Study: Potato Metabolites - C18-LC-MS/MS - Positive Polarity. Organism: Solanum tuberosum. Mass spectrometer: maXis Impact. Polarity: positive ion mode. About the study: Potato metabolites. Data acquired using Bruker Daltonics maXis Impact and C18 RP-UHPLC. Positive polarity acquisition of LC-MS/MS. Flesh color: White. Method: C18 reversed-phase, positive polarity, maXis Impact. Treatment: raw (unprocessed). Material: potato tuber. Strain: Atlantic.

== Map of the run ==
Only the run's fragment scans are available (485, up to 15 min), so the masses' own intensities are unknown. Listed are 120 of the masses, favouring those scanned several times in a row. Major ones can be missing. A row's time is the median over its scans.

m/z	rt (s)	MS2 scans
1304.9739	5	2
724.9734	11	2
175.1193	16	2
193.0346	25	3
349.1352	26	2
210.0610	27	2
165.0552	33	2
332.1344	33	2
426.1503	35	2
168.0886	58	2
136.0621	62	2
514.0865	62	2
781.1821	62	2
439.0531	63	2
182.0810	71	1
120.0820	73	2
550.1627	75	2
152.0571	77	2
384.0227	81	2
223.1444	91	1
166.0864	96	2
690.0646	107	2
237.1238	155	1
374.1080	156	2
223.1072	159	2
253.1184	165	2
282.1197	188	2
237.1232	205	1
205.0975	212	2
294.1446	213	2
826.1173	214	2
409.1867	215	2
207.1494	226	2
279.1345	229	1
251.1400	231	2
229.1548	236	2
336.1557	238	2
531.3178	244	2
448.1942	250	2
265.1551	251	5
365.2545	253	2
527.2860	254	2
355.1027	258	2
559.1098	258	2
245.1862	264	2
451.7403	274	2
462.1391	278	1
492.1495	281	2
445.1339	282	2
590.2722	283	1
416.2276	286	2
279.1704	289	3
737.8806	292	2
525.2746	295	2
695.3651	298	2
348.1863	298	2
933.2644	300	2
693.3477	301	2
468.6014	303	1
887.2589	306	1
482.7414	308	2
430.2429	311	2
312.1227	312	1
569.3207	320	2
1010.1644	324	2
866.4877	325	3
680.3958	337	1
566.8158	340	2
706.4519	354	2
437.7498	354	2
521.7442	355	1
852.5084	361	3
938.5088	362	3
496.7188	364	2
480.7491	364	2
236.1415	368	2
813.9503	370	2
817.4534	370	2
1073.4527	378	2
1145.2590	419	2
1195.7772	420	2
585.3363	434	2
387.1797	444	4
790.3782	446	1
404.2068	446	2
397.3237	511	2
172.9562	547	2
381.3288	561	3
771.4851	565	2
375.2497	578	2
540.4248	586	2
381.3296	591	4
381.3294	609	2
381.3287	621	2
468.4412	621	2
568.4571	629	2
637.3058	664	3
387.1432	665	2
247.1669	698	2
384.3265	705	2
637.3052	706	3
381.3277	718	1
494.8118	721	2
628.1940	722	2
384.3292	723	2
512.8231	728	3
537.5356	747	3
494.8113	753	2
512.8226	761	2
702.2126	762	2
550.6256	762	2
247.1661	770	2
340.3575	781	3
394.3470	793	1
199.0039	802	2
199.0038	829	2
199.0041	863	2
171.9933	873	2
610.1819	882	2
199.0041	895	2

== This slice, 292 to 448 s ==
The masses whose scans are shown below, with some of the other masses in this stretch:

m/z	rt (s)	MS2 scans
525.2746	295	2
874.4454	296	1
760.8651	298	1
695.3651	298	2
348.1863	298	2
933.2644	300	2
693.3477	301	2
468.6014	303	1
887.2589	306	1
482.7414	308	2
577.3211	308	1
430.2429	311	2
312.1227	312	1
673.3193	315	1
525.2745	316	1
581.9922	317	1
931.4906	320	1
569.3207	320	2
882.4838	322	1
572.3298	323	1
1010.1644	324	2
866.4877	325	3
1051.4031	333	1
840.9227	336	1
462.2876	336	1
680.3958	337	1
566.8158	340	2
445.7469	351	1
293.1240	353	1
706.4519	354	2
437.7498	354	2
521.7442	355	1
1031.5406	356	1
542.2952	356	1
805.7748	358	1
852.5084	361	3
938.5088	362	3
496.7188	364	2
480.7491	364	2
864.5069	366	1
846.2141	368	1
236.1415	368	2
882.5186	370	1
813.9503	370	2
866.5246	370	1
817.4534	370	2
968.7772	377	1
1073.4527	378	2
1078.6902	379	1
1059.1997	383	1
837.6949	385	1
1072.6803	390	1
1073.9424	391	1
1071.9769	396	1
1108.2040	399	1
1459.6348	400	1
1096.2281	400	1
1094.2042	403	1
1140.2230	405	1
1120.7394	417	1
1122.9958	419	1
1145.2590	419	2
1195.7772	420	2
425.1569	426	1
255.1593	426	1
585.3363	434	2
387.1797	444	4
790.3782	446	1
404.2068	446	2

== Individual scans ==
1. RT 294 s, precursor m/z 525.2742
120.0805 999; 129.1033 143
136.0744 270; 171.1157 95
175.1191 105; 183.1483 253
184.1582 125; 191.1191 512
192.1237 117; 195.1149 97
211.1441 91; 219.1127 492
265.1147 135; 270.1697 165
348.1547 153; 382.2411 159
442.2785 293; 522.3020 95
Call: Low-mass fragments fit 129.1033 C6H13N2O+, 120.0805 C8H10N+. Often a marker: 120.0805 (phenylalanine immonium); isomers are possible.

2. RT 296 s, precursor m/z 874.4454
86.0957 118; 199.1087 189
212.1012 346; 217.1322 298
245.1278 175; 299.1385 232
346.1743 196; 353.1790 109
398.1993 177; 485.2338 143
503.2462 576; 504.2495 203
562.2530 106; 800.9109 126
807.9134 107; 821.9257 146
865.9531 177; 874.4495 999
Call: Low-mass fragments fit 86.0957 C5H12N+. Often a marker: 86.0957 (leucine or isoleucine immonium); isomers are possible.

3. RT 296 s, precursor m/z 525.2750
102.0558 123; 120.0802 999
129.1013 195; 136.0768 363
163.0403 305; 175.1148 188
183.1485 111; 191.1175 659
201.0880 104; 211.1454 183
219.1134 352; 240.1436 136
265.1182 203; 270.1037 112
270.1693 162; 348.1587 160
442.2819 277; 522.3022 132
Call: Low-mass fragments fit 136.0768 C8H10NO+, 102.0558 C4H8NO2+. Often a marker: 136.0768 (tyrosine immonium); isomers are possible.

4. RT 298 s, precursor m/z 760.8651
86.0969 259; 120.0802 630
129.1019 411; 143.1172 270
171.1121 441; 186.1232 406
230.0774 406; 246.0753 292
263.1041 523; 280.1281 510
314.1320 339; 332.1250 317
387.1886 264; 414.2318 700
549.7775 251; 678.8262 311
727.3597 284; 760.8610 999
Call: Low-mass fragments fit 86.0969 C5H12N+. Often a marker: 86.0969 (leucine or isoleucine immonium); isomers are possible.

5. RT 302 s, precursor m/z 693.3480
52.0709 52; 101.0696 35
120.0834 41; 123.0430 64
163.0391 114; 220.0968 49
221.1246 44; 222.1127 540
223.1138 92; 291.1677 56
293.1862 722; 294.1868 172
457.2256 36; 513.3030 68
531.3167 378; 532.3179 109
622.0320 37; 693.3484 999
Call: Likely O=C(C=Cc1ccc(O)c(O)c1)NCCCN(CCCCNCCCNC(=O)CCc1ccc(O)c(O)c1)C(=O)CCc1ccc(O)c(O)c1 (C37H48N4O9, [M+H]+). Estimated probability 0.72. Likely class: Phenols.
Peaks: 163.0391: C9H7O3+ caffeoyl acylium; 220.0968: C12H14NO3+; 221.1246: C7H17N4O4+; 222.1127: C12H16NO3+; 293.1862: C16H25N2O3+ (piece *CCCCNCCCNC(=O)CCc1ccc(O)c(O)c1); 531.3167: C28H43N4O6+ (C9H6O3 lost); 693.3484: C37H49N4O9+ (precursor)
Ranked candidates for C37H48N4O9 [M+H]+: O=C(C=Cc1ccc(O)c(O)c1)NCCCN(CCCCNCCCNC(=O)CCc1ccc(O)c(O)c1)C(=O)CCc1ccc(O)c(O)c1, p=72%; something else, p=28%

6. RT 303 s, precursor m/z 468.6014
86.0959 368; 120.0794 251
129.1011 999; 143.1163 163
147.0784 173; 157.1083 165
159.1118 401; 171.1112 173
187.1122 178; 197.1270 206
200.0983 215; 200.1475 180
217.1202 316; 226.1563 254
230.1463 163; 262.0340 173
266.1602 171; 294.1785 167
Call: Low-mass fragments fit 86.0959 C5H12N+. Often a marker: 86.0959 (leucine or isoleucine immonium); isomers are possible.

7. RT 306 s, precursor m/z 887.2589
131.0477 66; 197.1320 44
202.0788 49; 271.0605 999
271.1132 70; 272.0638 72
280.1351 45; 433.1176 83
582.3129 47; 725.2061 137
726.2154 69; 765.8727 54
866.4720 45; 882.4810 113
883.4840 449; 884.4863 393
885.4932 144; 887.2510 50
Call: Ion formula C42H47O21+; adduct and structure open. Estimated probability 0.92.
Peaks: 197.1320: C15H17+; 271.0605: C15H11O5+; 271.1132: C20H15O+; 433.1176: C14H25O15+; 725.2061: C36H37O16+ (C6H10O5 lost); 887.2510: C42H47O21+ (precursor)

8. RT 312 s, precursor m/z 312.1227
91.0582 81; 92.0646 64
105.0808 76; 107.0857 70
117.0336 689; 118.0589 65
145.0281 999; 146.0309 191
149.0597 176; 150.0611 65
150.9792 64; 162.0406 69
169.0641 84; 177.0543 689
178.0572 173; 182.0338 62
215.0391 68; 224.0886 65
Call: Ion formula C18H18NO4+; adduct and structure open. Estimated probability 0.99. Likely class: Cinnamic acids and derivatives.
Peaks: 107.0857: C8H11+; 117.0336: C8H5O+ (C10H13NO3 lost); 145.0281: C9H5O2+ (C9H13NO2 lost); 149.0597: C9H9O2+ (C9H9NO2 lost); 169.0641: C12H9O+ (C6H9NO3 lost); 177.0543: C10H9O3+ (C8H9NO lost)

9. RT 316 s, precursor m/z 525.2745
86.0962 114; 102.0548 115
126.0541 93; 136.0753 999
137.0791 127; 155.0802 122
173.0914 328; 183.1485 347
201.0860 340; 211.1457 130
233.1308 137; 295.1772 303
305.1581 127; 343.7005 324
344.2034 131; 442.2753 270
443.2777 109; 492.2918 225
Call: Low-mass fragments fit 102.0548 C4H8NO2+, 86.0962 C5H12N+.

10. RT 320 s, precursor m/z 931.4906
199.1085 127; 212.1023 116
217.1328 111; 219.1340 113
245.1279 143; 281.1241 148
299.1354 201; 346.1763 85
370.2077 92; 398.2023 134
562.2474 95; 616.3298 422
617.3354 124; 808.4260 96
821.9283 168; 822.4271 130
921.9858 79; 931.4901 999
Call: Unknown.

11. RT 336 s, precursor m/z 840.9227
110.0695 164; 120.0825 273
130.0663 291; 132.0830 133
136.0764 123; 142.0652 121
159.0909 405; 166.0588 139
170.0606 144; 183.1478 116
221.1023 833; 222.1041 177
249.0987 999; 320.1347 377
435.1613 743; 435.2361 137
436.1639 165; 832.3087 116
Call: Low-mass fragments fit 142.0652 C10H8N+, 136.0764 C8H10NO+, 130.0663 C9H8N+. Often a marker: 130.0663 (indole methylene); isomers are possible.

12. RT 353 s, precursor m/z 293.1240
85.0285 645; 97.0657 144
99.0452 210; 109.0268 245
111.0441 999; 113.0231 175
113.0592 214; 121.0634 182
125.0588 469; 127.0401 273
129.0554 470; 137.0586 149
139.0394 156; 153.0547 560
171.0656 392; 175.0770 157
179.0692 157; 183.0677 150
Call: Ion formula C12H21O8+; adduct and structure open. Estimated probability 1.00.
Peaks: 85.0285: C4H5O2+; 97.0657: C6H9O+ (C6H12O7 lost); 99.0452: C5H7O2+ (C7H14O6 lost); 111.0441: C6H7O2+ (C6H14O6 lost); 113.0231: C5H5O3+ (C7H16O5 lost); 113.0592: C6H9O2+ (C6H12O6 lost); 125.0588: C7H9O2+ (C5H12O6 lost); 127.0401: C6H7O3+ (C6H14O5 lost); 129.0554: C6H9O3+ (C6H12O5 lost); 137.0586: C8H9O2+; 139.0394: C7H7O3+; 153.0547: C8H9O3+; 171.0656: C8H11O4+ (C4H10O4 lost); 179.0692: C10H11O3+

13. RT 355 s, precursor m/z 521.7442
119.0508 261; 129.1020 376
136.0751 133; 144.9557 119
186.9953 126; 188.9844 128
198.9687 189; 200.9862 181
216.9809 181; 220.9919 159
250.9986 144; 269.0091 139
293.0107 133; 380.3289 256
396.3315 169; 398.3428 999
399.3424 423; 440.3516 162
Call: Unknown.

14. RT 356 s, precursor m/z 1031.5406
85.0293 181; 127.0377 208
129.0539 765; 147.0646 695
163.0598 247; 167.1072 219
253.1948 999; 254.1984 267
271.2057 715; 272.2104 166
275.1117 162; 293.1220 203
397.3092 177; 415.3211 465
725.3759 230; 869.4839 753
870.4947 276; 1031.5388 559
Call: Ion formula C51H83O21+; adduct and structure open. Estimated probability 1.00. Likely class: Steroids and steroid derivatives.
Peaks: 85.0293: C4H5O2+; 129.0539: C6H9O3+; 147.0646: C6H11O4+; 163.0598: C6H11O5+; 167.1072: C10H15O2+; 253.1948: C19H25+; 271.2057: C19H27O+; 275.1117: C12H19O7+; 293.1220: C12H21O8+; 397.3092: C27H41O2+; 415.3211: C27H43O3+; 869.4839: C45H73O16+ (C6H10O5 lost); 870.4947: C45H74O16+•; 1031.5388: C51H83O21+ (precursor)

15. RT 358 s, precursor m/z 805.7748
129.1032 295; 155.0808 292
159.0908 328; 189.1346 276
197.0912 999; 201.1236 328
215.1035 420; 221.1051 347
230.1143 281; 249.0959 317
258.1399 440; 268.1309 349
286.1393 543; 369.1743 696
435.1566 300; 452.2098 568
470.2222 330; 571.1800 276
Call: Low-mass fragments fit 129.1032 C6H13N2O+.

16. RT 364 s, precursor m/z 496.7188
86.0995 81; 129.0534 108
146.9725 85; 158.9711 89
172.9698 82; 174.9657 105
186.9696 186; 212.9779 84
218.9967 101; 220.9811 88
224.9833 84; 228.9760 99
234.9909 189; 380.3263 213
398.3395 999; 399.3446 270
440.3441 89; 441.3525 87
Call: No confident match or formula.

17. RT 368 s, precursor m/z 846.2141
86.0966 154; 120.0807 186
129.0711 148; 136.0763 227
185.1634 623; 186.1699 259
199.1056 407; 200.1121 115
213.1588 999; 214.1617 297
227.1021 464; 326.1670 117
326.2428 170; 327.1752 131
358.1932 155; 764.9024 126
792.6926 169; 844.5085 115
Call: Low-mass fragments fit 129.0711 C10H9+, 120.0807 C8H10N+, 86.0966 C5H12N+. Often a marker: 120.0807 (phenylalanine immonium), 86.0966 (leucine or isoleucine immonium); isomers are possible.

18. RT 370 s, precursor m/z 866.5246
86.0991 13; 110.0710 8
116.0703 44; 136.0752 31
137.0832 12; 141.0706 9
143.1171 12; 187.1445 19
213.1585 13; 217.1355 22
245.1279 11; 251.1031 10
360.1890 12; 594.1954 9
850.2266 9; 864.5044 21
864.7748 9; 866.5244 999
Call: Low-mass fragments fit 141.0706 C11H9+, 116.0703 C5H10NO2+.

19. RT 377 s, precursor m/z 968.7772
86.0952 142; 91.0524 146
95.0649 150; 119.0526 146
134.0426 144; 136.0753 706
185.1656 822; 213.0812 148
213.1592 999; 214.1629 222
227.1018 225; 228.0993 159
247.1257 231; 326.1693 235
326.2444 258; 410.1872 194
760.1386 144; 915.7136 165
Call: Low-mass fragments fit 86.0952 C5H12N+.

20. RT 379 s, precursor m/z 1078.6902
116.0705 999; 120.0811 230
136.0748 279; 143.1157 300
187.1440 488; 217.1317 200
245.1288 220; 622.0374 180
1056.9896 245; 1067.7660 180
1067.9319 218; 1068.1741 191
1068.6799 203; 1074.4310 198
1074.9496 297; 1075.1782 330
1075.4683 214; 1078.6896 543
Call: Low-mass fragments fit 120.0811 C8H10N+, 116.0705 C5H10NO2+. Often a marker: 120.0811 (phenylalanine immonium); isomers are possible.

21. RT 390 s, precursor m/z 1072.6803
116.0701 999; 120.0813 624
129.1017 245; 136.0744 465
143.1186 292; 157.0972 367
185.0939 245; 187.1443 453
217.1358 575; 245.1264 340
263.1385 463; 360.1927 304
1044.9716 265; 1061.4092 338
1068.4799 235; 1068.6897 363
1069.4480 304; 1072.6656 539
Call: Low-mass fragments fit 143.1186 C7H15N2O+, 120.0813 C8H10N+, 116.0701 C5H10NO2+. Often a marker: 120.0813 (phenylalanine immonium); isomers are possible.

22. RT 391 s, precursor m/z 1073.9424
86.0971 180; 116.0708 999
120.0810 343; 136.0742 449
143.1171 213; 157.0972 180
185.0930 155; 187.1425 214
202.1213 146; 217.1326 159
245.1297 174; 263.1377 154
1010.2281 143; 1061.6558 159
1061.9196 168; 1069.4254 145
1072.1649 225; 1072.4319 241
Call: Low-mass fragments fit 120.0810 C8H10N+, 116.0708 C5H10NO2+, 86.0971 C5H12N+. Often a marker: 120.0810 (phenylalanine immonium), 86.0971 (leucine or isoleucine immonium); isomers are possible.

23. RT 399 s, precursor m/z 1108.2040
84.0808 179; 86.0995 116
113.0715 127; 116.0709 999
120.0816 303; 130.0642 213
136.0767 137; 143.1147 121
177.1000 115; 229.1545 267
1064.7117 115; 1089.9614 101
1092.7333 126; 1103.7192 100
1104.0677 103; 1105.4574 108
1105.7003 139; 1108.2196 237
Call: Low-mass fragments fit 136.0767 C8H10NO+, 120.0816 C8H10N+, 116.0709 C5H10NO2+, 113.0715 C5H9N2O+, 84.0808 C5H10N+. Often a marker: 120.0816 (phenylalanine immonium), 84.0808 (lysine or pipecolate immonium); isomers are possible.

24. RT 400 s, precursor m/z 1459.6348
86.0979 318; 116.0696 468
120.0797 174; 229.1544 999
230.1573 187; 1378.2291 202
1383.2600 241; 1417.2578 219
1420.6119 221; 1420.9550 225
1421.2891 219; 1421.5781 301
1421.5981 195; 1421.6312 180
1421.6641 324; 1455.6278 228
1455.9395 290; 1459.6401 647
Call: Low-mass fragments fit 116.0696 C5H10NO2+.

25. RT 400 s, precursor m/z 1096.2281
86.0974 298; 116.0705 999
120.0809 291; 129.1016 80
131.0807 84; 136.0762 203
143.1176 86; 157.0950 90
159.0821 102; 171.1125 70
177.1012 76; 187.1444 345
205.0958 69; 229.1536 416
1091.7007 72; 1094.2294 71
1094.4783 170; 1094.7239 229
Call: Low-mass fragments fit 131.0807 C5H11N2O2+, 120.0809 C8H10N+, 116.0705 C5H10NO2+, 86.0974 C5H12N+. Often a marker: 120.0809 (phenylalanine immonium), 86.0974 (leucine or isoleucine immonium); isomers are possible.

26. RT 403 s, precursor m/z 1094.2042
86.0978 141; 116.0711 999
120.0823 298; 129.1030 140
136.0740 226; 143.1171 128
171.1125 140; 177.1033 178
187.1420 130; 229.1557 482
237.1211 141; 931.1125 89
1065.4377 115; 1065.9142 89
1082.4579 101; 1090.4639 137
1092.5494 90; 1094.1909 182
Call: Low-mass fragments fit 129.1030 C6H13N2O+, 116.0711 C5H10NO2+.

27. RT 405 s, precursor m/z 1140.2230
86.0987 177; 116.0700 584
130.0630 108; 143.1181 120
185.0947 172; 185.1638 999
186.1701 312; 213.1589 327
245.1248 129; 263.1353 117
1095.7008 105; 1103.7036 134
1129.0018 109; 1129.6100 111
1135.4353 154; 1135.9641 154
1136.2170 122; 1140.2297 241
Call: Low-mass fragments fit 116.0700 C5H10NO2+.

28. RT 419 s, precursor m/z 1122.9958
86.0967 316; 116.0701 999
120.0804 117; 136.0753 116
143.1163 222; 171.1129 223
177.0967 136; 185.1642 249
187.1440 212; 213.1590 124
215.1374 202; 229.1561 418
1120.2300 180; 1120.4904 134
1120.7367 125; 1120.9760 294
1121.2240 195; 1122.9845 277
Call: Low-mass fragments fit 120.0804 C8H10N+, 116.0701 C5H10NO2+, 86.0967 C5H12N+. Often a marker: 86.0967 (leucine or isoleucine immonium); isomers are possible.

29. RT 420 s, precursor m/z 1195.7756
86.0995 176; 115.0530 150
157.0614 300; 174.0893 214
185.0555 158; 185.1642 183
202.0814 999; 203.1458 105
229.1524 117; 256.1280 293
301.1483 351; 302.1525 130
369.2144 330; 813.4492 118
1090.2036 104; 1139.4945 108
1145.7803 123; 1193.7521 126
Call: No confident match or formula.

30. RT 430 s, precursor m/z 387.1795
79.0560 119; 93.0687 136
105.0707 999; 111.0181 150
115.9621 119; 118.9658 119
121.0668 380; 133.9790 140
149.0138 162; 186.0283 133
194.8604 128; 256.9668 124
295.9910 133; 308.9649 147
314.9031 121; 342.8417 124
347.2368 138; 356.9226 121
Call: Tentatively Cc1ccc(C2OC3COC(c4ccc(C)cc4)OC3C(C(O)CO)O2)cc1 (C22H26O6, [M+H]+). Much of the strong signal is not assigned to this ion.

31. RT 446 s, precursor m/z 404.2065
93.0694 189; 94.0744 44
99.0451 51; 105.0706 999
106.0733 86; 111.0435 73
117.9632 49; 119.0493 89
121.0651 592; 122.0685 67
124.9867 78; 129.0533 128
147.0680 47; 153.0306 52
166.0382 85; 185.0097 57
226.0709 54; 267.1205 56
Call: This mass peaks at the same time as that of scan 30, and the two masses fit one molecule, C22H26O6, as [M+H]+ there and [M+NH4]+ here. The ion is then C22H30NO6+.
Peaks: 93.0694: C7H9+; 99.0451: C5H7O2+; 105.0706: C8H9+; 111.0435: C6H7O2+; 119.0493: C8H7O+; 121.0651: C8H9O+; 226.0709: C10H12NO5+ (C12H18O lost)
Ranked candidates for C22H26O6 [M+NH4]+: Cc1ccc(C2OC3COC(c4ccc(C)cc4)OC3C(C(O)CO)O2)cc1, p=47%; Cc1ccc(C2OCC(C(O)C(O)C3COC(c4ccc(C)cc4)O3)O2)cc1, p=9%; Cc1ccccc1C1OC2COC(c3ccccc3C)OC2C(C(O)CO)O1, p=4%; Cc1ccc(C2OCC(C3OC(c4ccc(C)cc4)OC3C(O)CO)O2)cc1, p=3%; something else, p=37%

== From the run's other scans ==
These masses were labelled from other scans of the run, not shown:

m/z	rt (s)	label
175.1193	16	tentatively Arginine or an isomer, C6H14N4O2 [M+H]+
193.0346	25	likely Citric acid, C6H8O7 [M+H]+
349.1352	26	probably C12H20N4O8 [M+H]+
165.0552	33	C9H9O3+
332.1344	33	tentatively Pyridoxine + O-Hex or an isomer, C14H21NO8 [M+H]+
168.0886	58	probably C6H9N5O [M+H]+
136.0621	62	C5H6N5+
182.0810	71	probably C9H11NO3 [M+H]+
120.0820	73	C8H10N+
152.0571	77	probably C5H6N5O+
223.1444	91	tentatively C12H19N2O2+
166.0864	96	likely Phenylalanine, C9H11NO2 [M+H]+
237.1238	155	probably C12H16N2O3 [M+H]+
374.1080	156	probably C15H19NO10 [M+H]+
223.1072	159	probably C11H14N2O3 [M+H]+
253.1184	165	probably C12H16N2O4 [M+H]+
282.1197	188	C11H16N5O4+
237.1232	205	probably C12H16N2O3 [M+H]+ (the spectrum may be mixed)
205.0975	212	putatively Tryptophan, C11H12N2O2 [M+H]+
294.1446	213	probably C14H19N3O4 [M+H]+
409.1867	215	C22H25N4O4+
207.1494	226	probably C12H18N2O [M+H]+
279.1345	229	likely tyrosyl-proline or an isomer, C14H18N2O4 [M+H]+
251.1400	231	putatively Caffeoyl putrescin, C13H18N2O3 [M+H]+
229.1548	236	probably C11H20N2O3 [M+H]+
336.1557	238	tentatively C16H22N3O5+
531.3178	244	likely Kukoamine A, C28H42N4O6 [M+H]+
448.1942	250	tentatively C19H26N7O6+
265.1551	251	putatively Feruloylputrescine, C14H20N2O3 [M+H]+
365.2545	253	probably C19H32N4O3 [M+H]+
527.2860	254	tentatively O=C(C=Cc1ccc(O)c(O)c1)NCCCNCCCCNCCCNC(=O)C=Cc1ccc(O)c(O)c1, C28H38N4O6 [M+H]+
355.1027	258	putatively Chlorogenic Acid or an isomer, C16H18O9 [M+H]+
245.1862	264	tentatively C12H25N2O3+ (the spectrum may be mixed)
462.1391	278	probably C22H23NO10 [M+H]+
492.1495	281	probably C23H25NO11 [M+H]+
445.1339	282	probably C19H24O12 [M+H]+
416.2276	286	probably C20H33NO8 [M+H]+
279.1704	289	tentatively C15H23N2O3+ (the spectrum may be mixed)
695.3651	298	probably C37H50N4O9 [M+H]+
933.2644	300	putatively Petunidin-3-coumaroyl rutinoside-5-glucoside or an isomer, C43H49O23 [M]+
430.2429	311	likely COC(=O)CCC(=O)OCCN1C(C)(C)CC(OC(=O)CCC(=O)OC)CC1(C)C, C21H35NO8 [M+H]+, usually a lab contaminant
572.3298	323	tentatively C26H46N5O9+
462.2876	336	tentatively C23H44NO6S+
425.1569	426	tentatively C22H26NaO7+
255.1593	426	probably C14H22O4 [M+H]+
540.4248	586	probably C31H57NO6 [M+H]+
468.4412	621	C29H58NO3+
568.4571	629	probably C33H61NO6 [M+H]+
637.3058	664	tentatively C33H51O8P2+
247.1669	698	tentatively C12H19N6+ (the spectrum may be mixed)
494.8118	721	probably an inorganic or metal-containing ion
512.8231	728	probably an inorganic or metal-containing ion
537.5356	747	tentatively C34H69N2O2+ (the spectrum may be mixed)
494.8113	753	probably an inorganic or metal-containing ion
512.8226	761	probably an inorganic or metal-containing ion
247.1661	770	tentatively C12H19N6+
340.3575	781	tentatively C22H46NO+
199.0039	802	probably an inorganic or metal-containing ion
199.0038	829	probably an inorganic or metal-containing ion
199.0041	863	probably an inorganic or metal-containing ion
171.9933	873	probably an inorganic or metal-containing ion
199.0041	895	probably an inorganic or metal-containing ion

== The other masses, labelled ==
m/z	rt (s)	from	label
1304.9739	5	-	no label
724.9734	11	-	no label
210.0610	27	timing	probably [M+NH4]+ of the molecule that gives 193.0346 (likely Citric acid)
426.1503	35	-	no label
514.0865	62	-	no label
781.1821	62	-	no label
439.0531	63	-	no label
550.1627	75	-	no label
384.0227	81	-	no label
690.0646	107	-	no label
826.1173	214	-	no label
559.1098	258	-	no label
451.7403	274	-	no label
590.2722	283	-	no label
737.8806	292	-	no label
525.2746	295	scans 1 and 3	no label
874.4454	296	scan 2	no label
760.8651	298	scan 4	no label
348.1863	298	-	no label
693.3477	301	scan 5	likely O=C(C=Cc1ccc(O)c(O)c1)NCCCN(CCCCNCCCNC(=O)CCc1ccc(O)c(O)c1)C(=O)CCc1ccc(O)c(O)c1, C37H48N4O9 [M+H]+
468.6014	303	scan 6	no label
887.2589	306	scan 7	C42H47O21+
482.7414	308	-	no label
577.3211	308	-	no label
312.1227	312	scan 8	C18H18NO4+
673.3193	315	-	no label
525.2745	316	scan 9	no label
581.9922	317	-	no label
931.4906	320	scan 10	no label
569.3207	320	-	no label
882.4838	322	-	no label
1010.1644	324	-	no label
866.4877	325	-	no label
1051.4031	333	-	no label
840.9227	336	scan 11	no label
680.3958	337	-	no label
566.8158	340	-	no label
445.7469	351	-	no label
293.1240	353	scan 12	C12H21O8+
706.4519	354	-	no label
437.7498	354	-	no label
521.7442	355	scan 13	no label
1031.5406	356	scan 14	C51H83O21+
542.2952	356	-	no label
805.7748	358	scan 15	no label
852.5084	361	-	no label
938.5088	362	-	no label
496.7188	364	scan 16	no label
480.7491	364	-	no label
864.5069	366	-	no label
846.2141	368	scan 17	no label
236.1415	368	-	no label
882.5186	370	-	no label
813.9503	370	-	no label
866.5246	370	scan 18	no label
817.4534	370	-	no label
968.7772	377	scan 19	no label
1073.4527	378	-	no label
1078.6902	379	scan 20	no label
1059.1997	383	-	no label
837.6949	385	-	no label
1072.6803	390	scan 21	no label
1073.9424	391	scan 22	no label
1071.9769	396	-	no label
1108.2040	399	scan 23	no label
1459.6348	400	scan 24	no label
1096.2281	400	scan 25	no label
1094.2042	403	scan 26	no label
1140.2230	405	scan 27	no label
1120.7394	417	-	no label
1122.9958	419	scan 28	no label
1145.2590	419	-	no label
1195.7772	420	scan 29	no label
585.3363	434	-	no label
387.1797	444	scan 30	tentatively Cc1ccc(C2OC3COC(c4ccc(C)cc4)OC3C(C(O)CO)O2)cc1, C22H26O6 [M+H]+ (the spectrum may be mixed)
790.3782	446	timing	probably [2M+NH4]+ of the molecule that gives 387.1797 (C22H26O6)
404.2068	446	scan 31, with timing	probably [M+NH4]+ of the molecule that gives 387.1797 (C22H26O6)
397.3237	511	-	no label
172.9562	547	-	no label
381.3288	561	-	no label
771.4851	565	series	likely a PEG-type polymer or detergent, one of a series with steps of C2H4O
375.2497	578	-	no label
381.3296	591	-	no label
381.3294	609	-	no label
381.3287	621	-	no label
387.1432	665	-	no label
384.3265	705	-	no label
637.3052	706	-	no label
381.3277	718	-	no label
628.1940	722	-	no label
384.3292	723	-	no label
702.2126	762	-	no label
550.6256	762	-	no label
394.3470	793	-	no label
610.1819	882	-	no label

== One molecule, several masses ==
- At 25 s, 2 masses probably come from one molecule, likely Citric acid (C6H8O7): 193.0346 [M+H]+ and 210.0610 [M+NH4]+.
- At 444 s, 3 masses probably come from one molecule, tentatively Cc1ccc(C2OC3COC(c4ccc(C)cc4)OC3C(C(O)CO)O2)cc1 (C22H26O6): 387.1797 [M+H]+, 404.2068 [M+NH4]+ and 790.3782 [2M+NH4]+.